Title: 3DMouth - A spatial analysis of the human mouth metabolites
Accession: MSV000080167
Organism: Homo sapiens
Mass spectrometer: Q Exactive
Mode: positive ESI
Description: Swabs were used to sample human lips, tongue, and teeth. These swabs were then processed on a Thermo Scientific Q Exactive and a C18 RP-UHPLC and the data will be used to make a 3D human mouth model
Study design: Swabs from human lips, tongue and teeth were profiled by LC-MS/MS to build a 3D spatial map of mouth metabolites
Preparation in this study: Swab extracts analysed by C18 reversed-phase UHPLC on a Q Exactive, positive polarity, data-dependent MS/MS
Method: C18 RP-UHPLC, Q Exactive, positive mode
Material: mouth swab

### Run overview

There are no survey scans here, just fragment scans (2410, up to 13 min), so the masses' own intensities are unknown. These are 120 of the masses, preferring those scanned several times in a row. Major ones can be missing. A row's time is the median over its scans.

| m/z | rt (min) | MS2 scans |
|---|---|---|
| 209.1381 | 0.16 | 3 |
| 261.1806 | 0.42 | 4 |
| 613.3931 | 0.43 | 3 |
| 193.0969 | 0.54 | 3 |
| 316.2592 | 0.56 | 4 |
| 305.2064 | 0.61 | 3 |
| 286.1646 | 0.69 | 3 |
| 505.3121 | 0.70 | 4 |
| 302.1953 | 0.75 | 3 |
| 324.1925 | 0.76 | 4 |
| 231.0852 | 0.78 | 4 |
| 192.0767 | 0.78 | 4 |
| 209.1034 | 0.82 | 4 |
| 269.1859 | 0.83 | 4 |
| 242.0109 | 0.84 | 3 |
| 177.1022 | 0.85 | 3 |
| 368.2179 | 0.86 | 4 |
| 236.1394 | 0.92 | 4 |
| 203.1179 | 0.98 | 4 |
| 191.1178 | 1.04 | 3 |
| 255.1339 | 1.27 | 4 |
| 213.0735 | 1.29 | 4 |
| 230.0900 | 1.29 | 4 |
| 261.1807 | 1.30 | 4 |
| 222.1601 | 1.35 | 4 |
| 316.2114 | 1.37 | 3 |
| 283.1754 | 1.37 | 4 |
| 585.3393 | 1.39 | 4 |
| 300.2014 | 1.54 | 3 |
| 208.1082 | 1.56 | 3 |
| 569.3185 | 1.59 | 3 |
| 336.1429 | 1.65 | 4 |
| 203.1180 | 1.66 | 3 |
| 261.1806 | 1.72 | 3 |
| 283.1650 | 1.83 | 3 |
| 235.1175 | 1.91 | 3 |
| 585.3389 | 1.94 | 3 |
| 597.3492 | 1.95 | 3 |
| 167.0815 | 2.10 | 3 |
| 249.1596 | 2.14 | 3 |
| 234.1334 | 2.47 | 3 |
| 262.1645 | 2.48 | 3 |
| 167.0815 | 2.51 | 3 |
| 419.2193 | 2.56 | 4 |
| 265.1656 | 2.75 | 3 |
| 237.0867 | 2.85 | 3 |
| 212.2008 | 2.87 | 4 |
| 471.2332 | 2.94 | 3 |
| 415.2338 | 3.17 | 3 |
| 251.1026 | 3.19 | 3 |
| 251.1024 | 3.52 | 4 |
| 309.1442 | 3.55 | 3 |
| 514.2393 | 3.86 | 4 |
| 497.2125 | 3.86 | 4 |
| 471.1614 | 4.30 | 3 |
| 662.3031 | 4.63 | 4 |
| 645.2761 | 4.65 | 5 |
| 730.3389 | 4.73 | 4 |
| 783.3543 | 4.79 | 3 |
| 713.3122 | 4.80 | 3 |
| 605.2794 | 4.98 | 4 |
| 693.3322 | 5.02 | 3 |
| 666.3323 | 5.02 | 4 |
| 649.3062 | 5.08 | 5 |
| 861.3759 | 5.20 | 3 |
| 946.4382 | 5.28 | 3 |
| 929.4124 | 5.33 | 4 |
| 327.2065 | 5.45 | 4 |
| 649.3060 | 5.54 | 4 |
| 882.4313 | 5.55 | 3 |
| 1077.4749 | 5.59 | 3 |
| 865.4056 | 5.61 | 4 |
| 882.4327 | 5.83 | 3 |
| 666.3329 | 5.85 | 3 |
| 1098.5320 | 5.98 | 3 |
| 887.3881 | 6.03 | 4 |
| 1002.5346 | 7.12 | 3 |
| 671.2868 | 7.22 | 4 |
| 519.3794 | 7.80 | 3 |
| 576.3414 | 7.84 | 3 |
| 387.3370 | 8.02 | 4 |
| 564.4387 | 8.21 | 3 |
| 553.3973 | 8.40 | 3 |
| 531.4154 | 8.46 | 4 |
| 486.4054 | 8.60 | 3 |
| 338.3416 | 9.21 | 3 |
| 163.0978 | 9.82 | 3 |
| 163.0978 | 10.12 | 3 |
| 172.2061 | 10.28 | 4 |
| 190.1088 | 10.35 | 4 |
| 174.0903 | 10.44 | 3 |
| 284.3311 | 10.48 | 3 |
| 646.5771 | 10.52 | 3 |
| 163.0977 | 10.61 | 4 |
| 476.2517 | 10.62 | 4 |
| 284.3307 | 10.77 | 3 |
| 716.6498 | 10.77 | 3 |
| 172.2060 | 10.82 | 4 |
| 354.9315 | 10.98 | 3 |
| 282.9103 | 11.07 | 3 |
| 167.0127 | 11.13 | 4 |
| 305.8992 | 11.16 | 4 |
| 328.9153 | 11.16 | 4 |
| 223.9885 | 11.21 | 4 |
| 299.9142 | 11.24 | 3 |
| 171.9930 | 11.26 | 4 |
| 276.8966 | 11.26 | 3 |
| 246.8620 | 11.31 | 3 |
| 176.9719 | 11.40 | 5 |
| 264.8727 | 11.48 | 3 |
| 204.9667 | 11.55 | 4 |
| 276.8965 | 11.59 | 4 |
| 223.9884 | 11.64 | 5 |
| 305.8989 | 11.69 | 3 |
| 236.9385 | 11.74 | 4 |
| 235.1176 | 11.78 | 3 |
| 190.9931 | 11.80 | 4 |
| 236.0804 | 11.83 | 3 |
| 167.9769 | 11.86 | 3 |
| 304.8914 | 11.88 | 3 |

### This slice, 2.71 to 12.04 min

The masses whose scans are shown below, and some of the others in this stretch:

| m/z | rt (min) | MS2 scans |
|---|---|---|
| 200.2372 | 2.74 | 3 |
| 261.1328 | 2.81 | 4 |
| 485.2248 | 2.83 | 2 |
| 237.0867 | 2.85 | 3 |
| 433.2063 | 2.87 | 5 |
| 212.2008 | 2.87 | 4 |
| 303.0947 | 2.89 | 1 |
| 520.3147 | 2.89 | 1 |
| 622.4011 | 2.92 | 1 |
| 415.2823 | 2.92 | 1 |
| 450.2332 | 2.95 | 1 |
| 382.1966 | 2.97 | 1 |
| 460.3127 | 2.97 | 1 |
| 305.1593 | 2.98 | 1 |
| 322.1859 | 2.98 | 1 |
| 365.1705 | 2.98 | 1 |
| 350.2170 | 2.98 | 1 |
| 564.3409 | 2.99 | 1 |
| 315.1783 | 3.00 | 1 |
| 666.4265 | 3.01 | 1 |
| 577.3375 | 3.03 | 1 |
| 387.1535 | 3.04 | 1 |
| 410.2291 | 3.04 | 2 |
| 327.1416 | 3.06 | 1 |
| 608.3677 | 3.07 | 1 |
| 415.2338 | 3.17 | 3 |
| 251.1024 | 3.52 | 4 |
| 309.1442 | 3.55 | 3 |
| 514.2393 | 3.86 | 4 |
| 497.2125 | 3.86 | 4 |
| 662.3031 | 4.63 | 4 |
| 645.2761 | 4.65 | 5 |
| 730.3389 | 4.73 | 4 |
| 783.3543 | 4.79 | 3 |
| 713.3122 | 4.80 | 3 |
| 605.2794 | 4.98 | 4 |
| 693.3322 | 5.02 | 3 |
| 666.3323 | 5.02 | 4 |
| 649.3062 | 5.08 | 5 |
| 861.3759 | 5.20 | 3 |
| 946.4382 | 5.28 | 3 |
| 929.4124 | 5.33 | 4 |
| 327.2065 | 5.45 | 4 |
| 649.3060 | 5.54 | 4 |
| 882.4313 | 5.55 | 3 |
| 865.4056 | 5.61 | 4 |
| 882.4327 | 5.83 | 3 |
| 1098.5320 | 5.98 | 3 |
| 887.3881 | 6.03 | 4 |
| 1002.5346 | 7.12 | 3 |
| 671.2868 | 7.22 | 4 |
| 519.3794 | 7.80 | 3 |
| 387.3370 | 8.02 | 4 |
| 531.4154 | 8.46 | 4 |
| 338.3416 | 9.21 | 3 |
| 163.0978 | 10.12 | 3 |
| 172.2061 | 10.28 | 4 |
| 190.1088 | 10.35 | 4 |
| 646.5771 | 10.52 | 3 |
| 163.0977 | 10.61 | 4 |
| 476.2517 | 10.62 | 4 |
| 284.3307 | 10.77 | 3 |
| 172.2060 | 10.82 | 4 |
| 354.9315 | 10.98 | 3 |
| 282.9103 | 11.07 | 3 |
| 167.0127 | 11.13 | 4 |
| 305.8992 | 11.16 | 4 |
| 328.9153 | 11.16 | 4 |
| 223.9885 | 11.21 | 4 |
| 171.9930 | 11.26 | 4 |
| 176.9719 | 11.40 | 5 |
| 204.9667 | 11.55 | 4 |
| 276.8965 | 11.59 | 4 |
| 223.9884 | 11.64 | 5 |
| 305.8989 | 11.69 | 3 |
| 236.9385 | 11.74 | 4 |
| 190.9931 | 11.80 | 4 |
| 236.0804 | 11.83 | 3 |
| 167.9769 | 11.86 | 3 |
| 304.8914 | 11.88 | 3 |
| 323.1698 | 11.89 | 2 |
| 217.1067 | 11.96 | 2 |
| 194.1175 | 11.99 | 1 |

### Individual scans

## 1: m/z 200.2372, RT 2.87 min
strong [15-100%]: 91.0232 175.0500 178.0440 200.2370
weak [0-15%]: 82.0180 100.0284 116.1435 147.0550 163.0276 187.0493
Best ion formula, uncertain: C13H30N+. Much of the strong signal is not assigned to this ion.

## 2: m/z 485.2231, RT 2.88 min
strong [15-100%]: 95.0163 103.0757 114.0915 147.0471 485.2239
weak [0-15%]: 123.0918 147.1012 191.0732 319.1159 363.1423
Best ion formula, uncertain: C25H30N6NaO3+. A better scan would help confirm this. (p = 0.66).
Fragment ions: m/z 485.2239 precursor; m/z 147.1012 C7H15O3+; m/z 123.0918 C7H11N2+; m/z 114.0915 C6H12NO+; m/z 103.0757 C5H11O2+

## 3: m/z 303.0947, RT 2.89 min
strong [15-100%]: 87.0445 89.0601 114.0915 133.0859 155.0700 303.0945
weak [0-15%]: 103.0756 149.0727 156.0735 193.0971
Fragments with one fitting formula: 89.0601 C4H9O2+, 87.0445 C4H7O2+. Possible markers: 89.0601 (polyethylene glycol unit).

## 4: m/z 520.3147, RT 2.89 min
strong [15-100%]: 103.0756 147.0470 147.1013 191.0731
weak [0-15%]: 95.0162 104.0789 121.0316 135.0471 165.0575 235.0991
Best ion formula, uncertain: C22H50NO10S+. (p = 0.85).
Fragment ions: m/z 191.0731 C8H15O3S+; m/z 165.0575 C6H13O3S+; m/z 147.1013 C7H15O3+; m/z 147.0470 C6H11O2S+; m/z 135.0471 C5H11O2S+; m/z 121.0316 C4H9O2S+; m/z 103.0756 C5H11O2+; m/z 95.0162 C2H7O2S+

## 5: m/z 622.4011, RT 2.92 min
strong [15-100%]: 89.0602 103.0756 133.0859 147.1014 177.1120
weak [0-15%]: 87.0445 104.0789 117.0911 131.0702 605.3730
Tentatively COCCOCCOCCOCCOCCOCCOCCOCCOCCOCCOCCOCCOCCO (C27H56O14, [M+NH4]+). (p = 0.65).
Fragment ions: m/z 605.3730 C27H57O14+ (loss of NH3); m/z 177.1120 C8H17O4+; m/z 147.1014 C7H15O3+; m/z 133.0859 C6H13O3+; m/z 131.0702 C6H11O3+; m/z 117.0911 C6H13O2+; m/z 103.0756 C5H11O2+; m/z 89.0602 C4H9O2+; m/z 87.0445 C4H7O2+
Chance of each structure for C27H56O14 [M+NH4]+: COCCOCCOCCOCCOCCOCCOCCOCCOCCOCCOCCOCCOCCO 0.65; other 0.35

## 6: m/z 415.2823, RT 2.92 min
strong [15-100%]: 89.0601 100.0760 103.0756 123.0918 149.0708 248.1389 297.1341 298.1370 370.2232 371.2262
Tentative formulas, best first: C21H39N2O6+, score 0.11. Neutral losses: C2H7N to 370.2232. Fragments with one fitting formula: 89.0601 C4H9O2+. Possible markers: 89.0601 (polyethylene glycol unit).

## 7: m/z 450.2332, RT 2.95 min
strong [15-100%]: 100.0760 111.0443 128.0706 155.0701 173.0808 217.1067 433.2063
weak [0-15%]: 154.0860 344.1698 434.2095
Best ion formula, uncertain: C20H36NO10+. (p = 0.70).
Fragment ions: m/z 433.2063 C20H33O10+ (loss of NH3); m/z 344.1698 C16H26NO7+; m/z 217.1067 C10H17O5+; m/z 173.0808 C8H13O4+; m/z 154.0860 C8H12NO2+; m/z 111.0443 C6H7O2+

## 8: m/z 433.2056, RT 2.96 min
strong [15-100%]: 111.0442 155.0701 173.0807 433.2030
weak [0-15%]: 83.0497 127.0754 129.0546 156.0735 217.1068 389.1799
Tentatively 1,4,7,14,17,20-hexaoxacyclohexacosane-8,13,21,26-tetrone, O=C1CCCCC(=O)OCCOCCOC(=O)CCCCC(=O)OCCOCCO1 (C20H32O10, [M+H]+). (p = 0.67). Likely class: Carboxylic acids and derivatives.
Fragment ions: m/z 433.2030 precursor; m/z 389.1799 C18H29O9+ (loss of C2H4O); m/z 217.1068 C10H17O5+; m/z 173.0807 C8H13O4+; m/z 129.0546 C6H9O3+; m/z 127.0754 C7H11O2+; m/z 111.0442 C6H7O2+; m/z 83.0497 C5H7O+
Chance of each structure for C20H32O10 [M+H]+: 1,4,7,14,17,20-hexaoxacyclohexacosane-8,13,21,26-tetrone, O=C1CCCCC(=O)OCCOCCOC(=O)CCCCC(=O)OCCOCCO1 0.67; other 0.33

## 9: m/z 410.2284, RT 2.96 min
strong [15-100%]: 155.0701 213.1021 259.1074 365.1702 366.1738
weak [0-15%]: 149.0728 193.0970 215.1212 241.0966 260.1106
Best ion formula, uncertain: C20H32N3O6+. (p = 0.53).
Fragment ions: m/z 365.1702 C18H25N2O6+ (loss of C2H7N); m/z 213.1021 C13H13N2O+; m/z 193.0970 C10H13N2O2+; m/z 149.0728 C8H9N2O+

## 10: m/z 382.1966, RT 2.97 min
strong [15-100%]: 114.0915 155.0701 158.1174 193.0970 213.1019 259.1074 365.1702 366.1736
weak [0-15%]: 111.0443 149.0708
Best ion formula, uncertain: C18H28N3O6+. A better scan would help confirm this. (p = 0.72).
Fragment ions: m/z 365.1702 C18H25N2O6+ (loss of NH3); m/z 193.0970 C10H13N2O2+; m/z 158.1174 C8H16NO2+; m/z 149.0708 C8H9N2O+; m/z 114.0915 C6H12NO+; m/z 111.0443 C6H7O2+

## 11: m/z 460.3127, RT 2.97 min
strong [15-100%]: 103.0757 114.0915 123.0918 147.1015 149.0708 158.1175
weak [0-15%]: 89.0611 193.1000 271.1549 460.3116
Best ion formula, uncertain: C20H46NO10+. (p = 0.88).
Fragment ions: m/z 460.3116 precursor; m/z 193.1000 C15H13+; m/z 158.1175 C8H16NO2+; m/z 147.1015 C7H15O3+; m/z 103.0757 C5H11O2+; m/z 89.0611 C4H9O2+

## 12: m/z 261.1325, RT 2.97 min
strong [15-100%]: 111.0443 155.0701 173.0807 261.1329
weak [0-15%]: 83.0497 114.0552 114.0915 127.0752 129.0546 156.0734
Probably not a sample metabolite as such: magnesium adduct ion, MgC12H19N3O2+. (p = 0.65)

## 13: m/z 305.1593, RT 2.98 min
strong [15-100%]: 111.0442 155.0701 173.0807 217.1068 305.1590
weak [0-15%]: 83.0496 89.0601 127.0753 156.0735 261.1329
Ion C14H25O7+, likely [M+H]+ of C14H24O7; structure open. (p = 0.87).
Fragment ions: m/z 305.1590 precursor; m/z 261.1329 C12H21O6+ (loss of C2H4O); m/z 217.1068 C10H17O5+ (loss of C4H8O2); m/z 173.0807 C8H13O4+; m/z 127.0753 C7H11O2+; m/z 111.0442 C6H7O2+; m/z 89.0601 C4H9O2+; m/z 83.0496 C5H7O+
Chance of each structure: 1,4,7,10,13-pentaoxacyclononadecane-14,19-dione, O=C1CCCCC(=O)OCCOCCOCCOCCO1 as [M+H]+ 0.37; bis[2-(2-hydroxyethoxy)ethyl] hexanedioate, O=C(CCCCC(=O)OCCOCCO)OCCOCCO as [M+H-H2O]+ 0.08; other 0.55

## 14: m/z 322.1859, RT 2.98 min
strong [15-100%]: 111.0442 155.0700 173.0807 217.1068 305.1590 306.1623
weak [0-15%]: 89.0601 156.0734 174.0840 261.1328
Comes out with scan 13, and the two masses fit one molecule, C14H24O7, as [M+H]+ there and [M+NH4]+ here. Tentatively 1,4,7,10,13-pentaoxacyclononadecane-14,19-dione, O=C1CCCCC(=O)OCCOCCOCCOCCO1 (C14H24O7, [M+NH4]+). (p = 0.53).
Fragment ions: m/z 305.1590 C14H25O7+ (loss of NH3); m/z 261.1328 C12H21O6+ (loss of C2H7NO); m/z 217.1068 C10H17O5+; m/z 173.0807 C8H13O4+; m/z 111.0442 C6H7O2+; m/z 89.0601 C4H9O2+
Chance of each structure for C14H24O7 [M+NH4]+: 1,4,7,10,13-pentaoxacyclononadecane-14,19-dione, O=C1CCCCC(=O)OCCOCCOCCOCCO1 0.53; other 0.47

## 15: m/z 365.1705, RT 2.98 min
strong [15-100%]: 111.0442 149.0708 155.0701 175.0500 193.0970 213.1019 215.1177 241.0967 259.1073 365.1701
Ion C18H25N2O6+, likely [M+H]+ of C18H24N2O6; structure open. (p = 0.89).
Fragment ions: m/z 365.1701 precursor; m/z 259.1073 C14H15N2O3+; m/z 215.1177 C13H15N2O+; m/z 213.1019 C13H13N2O+; m/z 193.0970 C10H13N2O2+; m/z 175.0500 C9H7N2O2+; m/z 149.0708 C8H9N2O+; m/z 111.0442 C6H7O2+

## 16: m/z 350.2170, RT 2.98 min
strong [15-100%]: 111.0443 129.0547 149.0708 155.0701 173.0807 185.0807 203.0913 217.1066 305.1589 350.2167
Tentative formulas, best first: C16H32NO7+, score 0.52. Under C16H32NO7+: peaks explained: 305.1589 C14H25O7+, 217.1066 C10H17O5+, 203.0913 C9H15O5+, 185.0807 C9H13O4+, 173.0807 C8H13O4+, 129.0547 C6H9O3+, 111.0443 C6H7O2+. Neutral losses: C2H7N to 305.1589.

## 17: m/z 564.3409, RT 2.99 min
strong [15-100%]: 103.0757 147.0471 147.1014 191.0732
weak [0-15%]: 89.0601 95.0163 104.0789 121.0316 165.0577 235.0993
Best ion formula, uncertain: C24H54NO11S+. (p = 0.86).
Fragment ions: m/z 191.0732 C8H15O3S+; m/z 165.0577 C6H13O3S+; m/z 147.1014 C7H15O3+; m/z 147.0471 C6H11O2S+; m/z 121.0316 C4H9O2S+; m/z 103.0757 C5H11O2+; m/z 95.0163 C2H7O2S+; m/z 89.0601 C4H9O2+

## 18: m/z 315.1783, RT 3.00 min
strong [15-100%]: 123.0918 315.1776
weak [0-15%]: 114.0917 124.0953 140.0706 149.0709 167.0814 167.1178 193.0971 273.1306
Composition C14H28NaO6+; not identified further. Another ion of the same compound would help confirm this.

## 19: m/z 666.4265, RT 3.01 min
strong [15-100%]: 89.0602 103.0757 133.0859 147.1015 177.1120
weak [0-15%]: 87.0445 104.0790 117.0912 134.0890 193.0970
Likely COCCOCCOCCOCCOCCOCCOCCOCCOCCOCCOCCOCCOCCOCCO (C29H60O15, [M+NH4]+). (p = 0.72).
Fragment ions: m/z 177.1120 C8H17O4+; m/z 147.1015 C7H15O3+ (piece *CCOCCOCCOC); m/z 133.0859 C6H13O3+; m/z 117.0912 C6H13O2+; m/z 103.0757 C5H11O2+ (piece *CCOCCOC); m/z 89.0602 C4H9O2+; m/z 87.0445 C4H7O2+
Chance of each structure for C29H60O15 [M+NH4]+: COCCOCCOCCOCCOCCOCCOCCOCCOCCOCCOCCOCCOCCOCCO 0.72; other 0.28

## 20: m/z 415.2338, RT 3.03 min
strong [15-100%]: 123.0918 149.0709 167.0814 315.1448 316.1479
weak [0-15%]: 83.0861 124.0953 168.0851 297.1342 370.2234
Best ion formula, uncertain: C22H31N4O4+. (p = 0.78).
Fragment ions: m/z 315.1448 C16H19N4O3+; m/z 297.1342 C16H17N4O2+; m/z 167.0814 C8H11N2O2+; m/z 149.0709 C8H9N2O+; m/z 123.0918 C7H11N2+; m/z 83.0861 C6H11+

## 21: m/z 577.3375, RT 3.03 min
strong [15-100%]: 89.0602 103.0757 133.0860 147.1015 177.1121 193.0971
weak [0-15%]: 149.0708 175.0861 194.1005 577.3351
Fragments with one fitting formula: 89.0602 C4H9O2+. Possible markers: 89.0602 (polyethylene glycol unit).

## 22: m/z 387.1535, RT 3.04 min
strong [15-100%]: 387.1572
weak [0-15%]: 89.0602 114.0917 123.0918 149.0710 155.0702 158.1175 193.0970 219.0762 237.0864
Elutes with scan 15, and the two masses fit one molecule, C18H24N2O6, as [M+H]+ there and [M+Na]+ here. The ion is then C18H24N2NaO6+.
Fragment ions: m/z 387.1572 precursor; m/z 158.1175 C8H16NO2+; m/z 149.0710 C8H9N2O+; m/z 123.0918 C7H11N2+; m/z 114.0917 C6H12NO+; m/z 89.0602 C4H9O2+

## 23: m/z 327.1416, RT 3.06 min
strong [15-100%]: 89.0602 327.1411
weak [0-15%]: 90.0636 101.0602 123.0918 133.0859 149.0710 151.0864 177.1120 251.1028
Tentative formulas, best first: C11H23N2O9+, score 0.16. Fragments with one fitting formula: 89.0602 C4H9O2+. Possible markers: 89.0602 (polyethylene glycol unit).

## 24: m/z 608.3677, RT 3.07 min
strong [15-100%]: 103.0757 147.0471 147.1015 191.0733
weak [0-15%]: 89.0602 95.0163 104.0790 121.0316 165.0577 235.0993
Best ion formula, uncertain: C26H58NO12S+. (p = 0.85).
Fragment ions: m/z 191.0733 C8H15O3S+; m/z 165.0577 C6H13O3S+; m/z 147.1015 C7H15O3+; m/z 147.0471 C6H11O2S+; m/z 121.0316 C4H9O2S+; m/z 103.0757 C5H11O2+; m/z 95.0163 C2H7O2S+; m/z 89.0602 C4H9O2+

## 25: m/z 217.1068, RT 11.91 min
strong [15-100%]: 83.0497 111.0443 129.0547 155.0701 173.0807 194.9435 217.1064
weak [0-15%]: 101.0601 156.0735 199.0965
Composition C10H17O5+; not identified further. (p = 0.99).
Fragment ions: m/z 217.1064 precursor; m/z 199.0965 C10H15O4+ (loss of H2O); m/z 173.0807 C8H13O4+ (loss of C2H4O); m/z 129.0547 C6H9O3+ (loss of C4H8O2); m/z 111.0443 C6H7O2+; m/z 101.0601 C5H9O2+; m/z 83.0497 C5H7O+

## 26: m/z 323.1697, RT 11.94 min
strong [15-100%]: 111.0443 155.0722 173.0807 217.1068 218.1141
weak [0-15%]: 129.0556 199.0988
Composition C14H27O8+; not identified further. (p = 0.98). Likely class: Fatty Acyls.
Fragment ions: m/z 217.1068 C10H17O5+; m/z 173.0807 C8H13O4+; m/z 129.0556 C6H9O3+; m/z 111.0443 C6H7O2+

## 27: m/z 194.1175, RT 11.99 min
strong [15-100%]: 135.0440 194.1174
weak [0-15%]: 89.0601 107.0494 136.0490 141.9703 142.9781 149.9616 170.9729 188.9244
Composition C11H16NO2+; not identified further. (p = 0.90).
Fragment ions: m/z 194.1174 precursor; m/z 135.0440 C8H7O2+ (loss of C3H9N); m/z 107.0494 C7H7O+ (loss of C4H9NO)

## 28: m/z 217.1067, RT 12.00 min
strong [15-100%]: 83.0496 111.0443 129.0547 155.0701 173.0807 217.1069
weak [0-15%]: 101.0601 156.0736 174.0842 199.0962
Composition C10H17O5+; not identified further. (p = 0.99).
Fragment ions: m/z 217.1069 precursor; m/z 199.0962 C10H15O4+ (loss of H2O); m/z 173.0807 C8H13O4+ (loss of C2H4O); m/z 129.0547 C6H9O3+ (loss of C4H8O2); m/z 111.0443 C6H7O2+; m/z 101.0601 C5H9O2+; m/z 83.0496 C5H7O+

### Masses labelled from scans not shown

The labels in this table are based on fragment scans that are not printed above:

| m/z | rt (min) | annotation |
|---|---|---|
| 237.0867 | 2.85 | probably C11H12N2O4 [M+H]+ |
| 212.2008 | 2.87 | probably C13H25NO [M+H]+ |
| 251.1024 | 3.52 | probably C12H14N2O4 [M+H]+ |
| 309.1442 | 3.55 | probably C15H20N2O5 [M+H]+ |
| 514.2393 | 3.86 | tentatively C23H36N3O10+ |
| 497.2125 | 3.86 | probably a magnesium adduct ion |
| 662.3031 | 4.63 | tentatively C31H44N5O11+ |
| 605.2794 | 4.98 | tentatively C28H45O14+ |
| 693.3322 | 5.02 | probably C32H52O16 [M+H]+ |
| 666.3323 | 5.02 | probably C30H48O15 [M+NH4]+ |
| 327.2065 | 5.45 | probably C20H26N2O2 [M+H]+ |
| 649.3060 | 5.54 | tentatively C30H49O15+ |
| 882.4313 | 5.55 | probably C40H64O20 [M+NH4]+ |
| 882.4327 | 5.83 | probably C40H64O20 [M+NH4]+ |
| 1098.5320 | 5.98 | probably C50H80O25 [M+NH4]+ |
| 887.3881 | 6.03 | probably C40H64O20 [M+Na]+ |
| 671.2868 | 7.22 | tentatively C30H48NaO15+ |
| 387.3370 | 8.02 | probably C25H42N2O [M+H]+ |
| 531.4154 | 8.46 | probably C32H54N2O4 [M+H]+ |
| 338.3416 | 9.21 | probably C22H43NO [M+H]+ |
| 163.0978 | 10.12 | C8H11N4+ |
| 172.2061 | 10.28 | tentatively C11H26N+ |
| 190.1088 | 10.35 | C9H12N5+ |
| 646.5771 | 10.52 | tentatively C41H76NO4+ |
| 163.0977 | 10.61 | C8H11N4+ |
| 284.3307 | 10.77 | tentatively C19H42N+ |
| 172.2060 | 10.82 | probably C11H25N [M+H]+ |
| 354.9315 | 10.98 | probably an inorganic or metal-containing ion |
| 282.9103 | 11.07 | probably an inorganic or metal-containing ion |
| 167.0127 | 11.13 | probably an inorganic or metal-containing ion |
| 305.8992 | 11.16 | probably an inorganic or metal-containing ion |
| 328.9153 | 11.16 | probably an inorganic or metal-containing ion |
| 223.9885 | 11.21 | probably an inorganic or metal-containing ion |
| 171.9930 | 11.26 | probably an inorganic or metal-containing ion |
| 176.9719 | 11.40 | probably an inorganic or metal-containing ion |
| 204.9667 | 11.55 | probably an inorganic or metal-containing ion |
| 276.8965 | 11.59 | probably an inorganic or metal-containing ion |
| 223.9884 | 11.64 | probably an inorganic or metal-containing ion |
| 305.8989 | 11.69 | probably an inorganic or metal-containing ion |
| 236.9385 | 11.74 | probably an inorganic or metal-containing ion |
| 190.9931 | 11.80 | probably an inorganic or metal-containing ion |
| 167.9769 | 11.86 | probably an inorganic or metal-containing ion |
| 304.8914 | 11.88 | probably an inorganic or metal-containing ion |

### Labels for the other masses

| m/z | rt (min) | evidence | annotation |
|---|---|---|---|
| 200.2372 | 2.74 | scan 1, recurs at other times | tentatively C13H30N+ (the spectrum may be mixed) (perhaps background, or a peak's tail) |
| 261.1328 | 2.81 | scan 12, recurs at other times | probably a magnesium adduct ion (perhaps background, or a peak's tail) |
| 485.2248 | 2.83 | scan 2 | tentatively C25H30N6NaO3+ |
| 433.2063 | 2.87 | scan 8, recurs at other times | tentatively 1,4,7,14,17,20-hexaoxacyclohexacosane-8,13,21,26-tetrone, C20H32O10 [M+H]+, usually a lab contaminant (perhaps background, or a peak's tail) |
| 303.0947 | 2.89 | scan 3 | no label |
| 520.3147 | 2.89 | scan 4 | tentatively C22H50NO10S+, in a PEG-type series, so probably a contaminant |
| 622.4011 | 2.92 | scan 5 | tentatively COCCOCCOCCOCCOCCOCCOCCOCCOCCOCCOCCOCCOCCO, C27H56O14 [M+NH4]+, usually a lab contaminant |
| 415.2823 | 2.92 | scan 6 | no label |
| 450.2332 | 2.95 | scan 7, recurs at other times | tentatively C20H36NO10+ (perhaps background, or a peak's tail) |
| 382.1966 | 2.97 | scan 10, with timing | probably [M+NH4]+ of the molecule that gives 365.1705 (C18H24N2O6) |
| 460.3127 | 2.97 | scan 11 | tentatively C20H46NO10+ |
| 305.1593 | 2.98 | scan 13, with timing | probably [M+H]+ of the molecule that gives 322.1859 (C14H24O7), usually a lab contaminant |
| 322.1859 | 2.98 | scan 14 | tentatively 1,4,7,10,13-pentaoxacyclononadecane-14,19-dione, C14H24O7 [M+NH4]+, usually a lab contaminant |
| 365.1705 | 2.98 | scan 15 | probably C18H24N2O6 [M+H]+ |
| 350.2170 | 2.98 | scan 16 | no label |
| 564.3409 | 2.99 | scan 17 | tentatively C24H54NO11S+, in a PEG-type series, so probably a contaminant |
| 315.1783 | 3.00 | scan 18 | probably C14H28NaO6+ |
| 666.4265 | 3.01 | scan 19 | likely COCCOCCOCCOCCOCCOCCOCCOCCOCCOCCOCCOCCOCCOCCO, C29H60O15 [M+NH4]+, usually a lab contaminant |
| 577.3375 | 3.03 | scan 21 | no label |
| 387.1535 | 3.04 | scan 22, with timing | probably [M+Na]+ of the molecule that gives 365.1705 (C18H24N2O6) |
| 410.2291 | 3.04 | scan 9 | tentatively C20H32N3O6+ |
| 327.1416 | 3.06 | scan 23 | no label |
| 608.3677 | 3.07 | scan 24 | tentatively C26H58NO12S+, in a PEG-type series, so probably a contaminant |
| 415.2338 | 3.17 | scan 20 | tentatively C22H31N4O4+ |
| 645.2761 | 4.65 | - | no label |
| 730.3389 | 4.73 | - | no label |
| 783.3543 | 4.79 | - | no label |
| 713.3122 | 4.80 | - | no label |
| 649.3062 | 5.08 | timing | probably [M+H]+ of the molecule that gives 666.3323 (C30H48O15) |
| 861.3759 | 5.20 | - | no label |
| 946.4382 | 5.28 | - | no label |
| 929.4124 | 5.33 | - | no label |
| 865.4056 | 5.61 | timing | probably [M+H]+ of the molecule that gives 882.4313 (C40H64O20) |
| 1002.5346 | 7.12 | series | likely an ethoxylated polymer, in a series with steps of C2H4O |
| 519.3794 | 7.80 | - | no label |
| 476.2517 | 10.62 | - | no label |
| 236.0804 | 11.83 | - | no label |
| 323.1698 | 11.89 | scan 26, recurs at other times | C14H27O8+ (perhaps background, or a peak's tail) |
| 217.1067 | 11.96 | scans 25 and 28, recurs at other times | C10H17O5+ (perhaps background, or a peak's tail) |
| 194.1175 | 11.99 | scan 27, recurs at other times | C11H16NO2+ (perhaps background, or a peak's tail) |

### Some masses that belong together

- At 2.98 min, 2 masses probably come from one molecule, tentatively 1,4,7,10,13-pentaoxacyclononadecane-14,19-dione (C14H24O7), usually a lab contaminant: 322.1859 [M+NH4]+ and 305.1593 [M+H]+.
- At 2.98 min, 3 masses probably come from one molecule, C18H24N2O6: 365.1705 [M+H]+, 387.1535 [M+Na]+ and 382.1966 [M+NH4]+.
- At 5.02 min, 2 masses probably come from one molecule, C30H48O15: 666.3323 [M+NH4]+ and 649.3062 [M+H]+.
- At 5.55 min, 2 masses probably come from one molecule, C40H64O20: 882.4313 [M+NH4]+ and 865.4056 [M+H]+.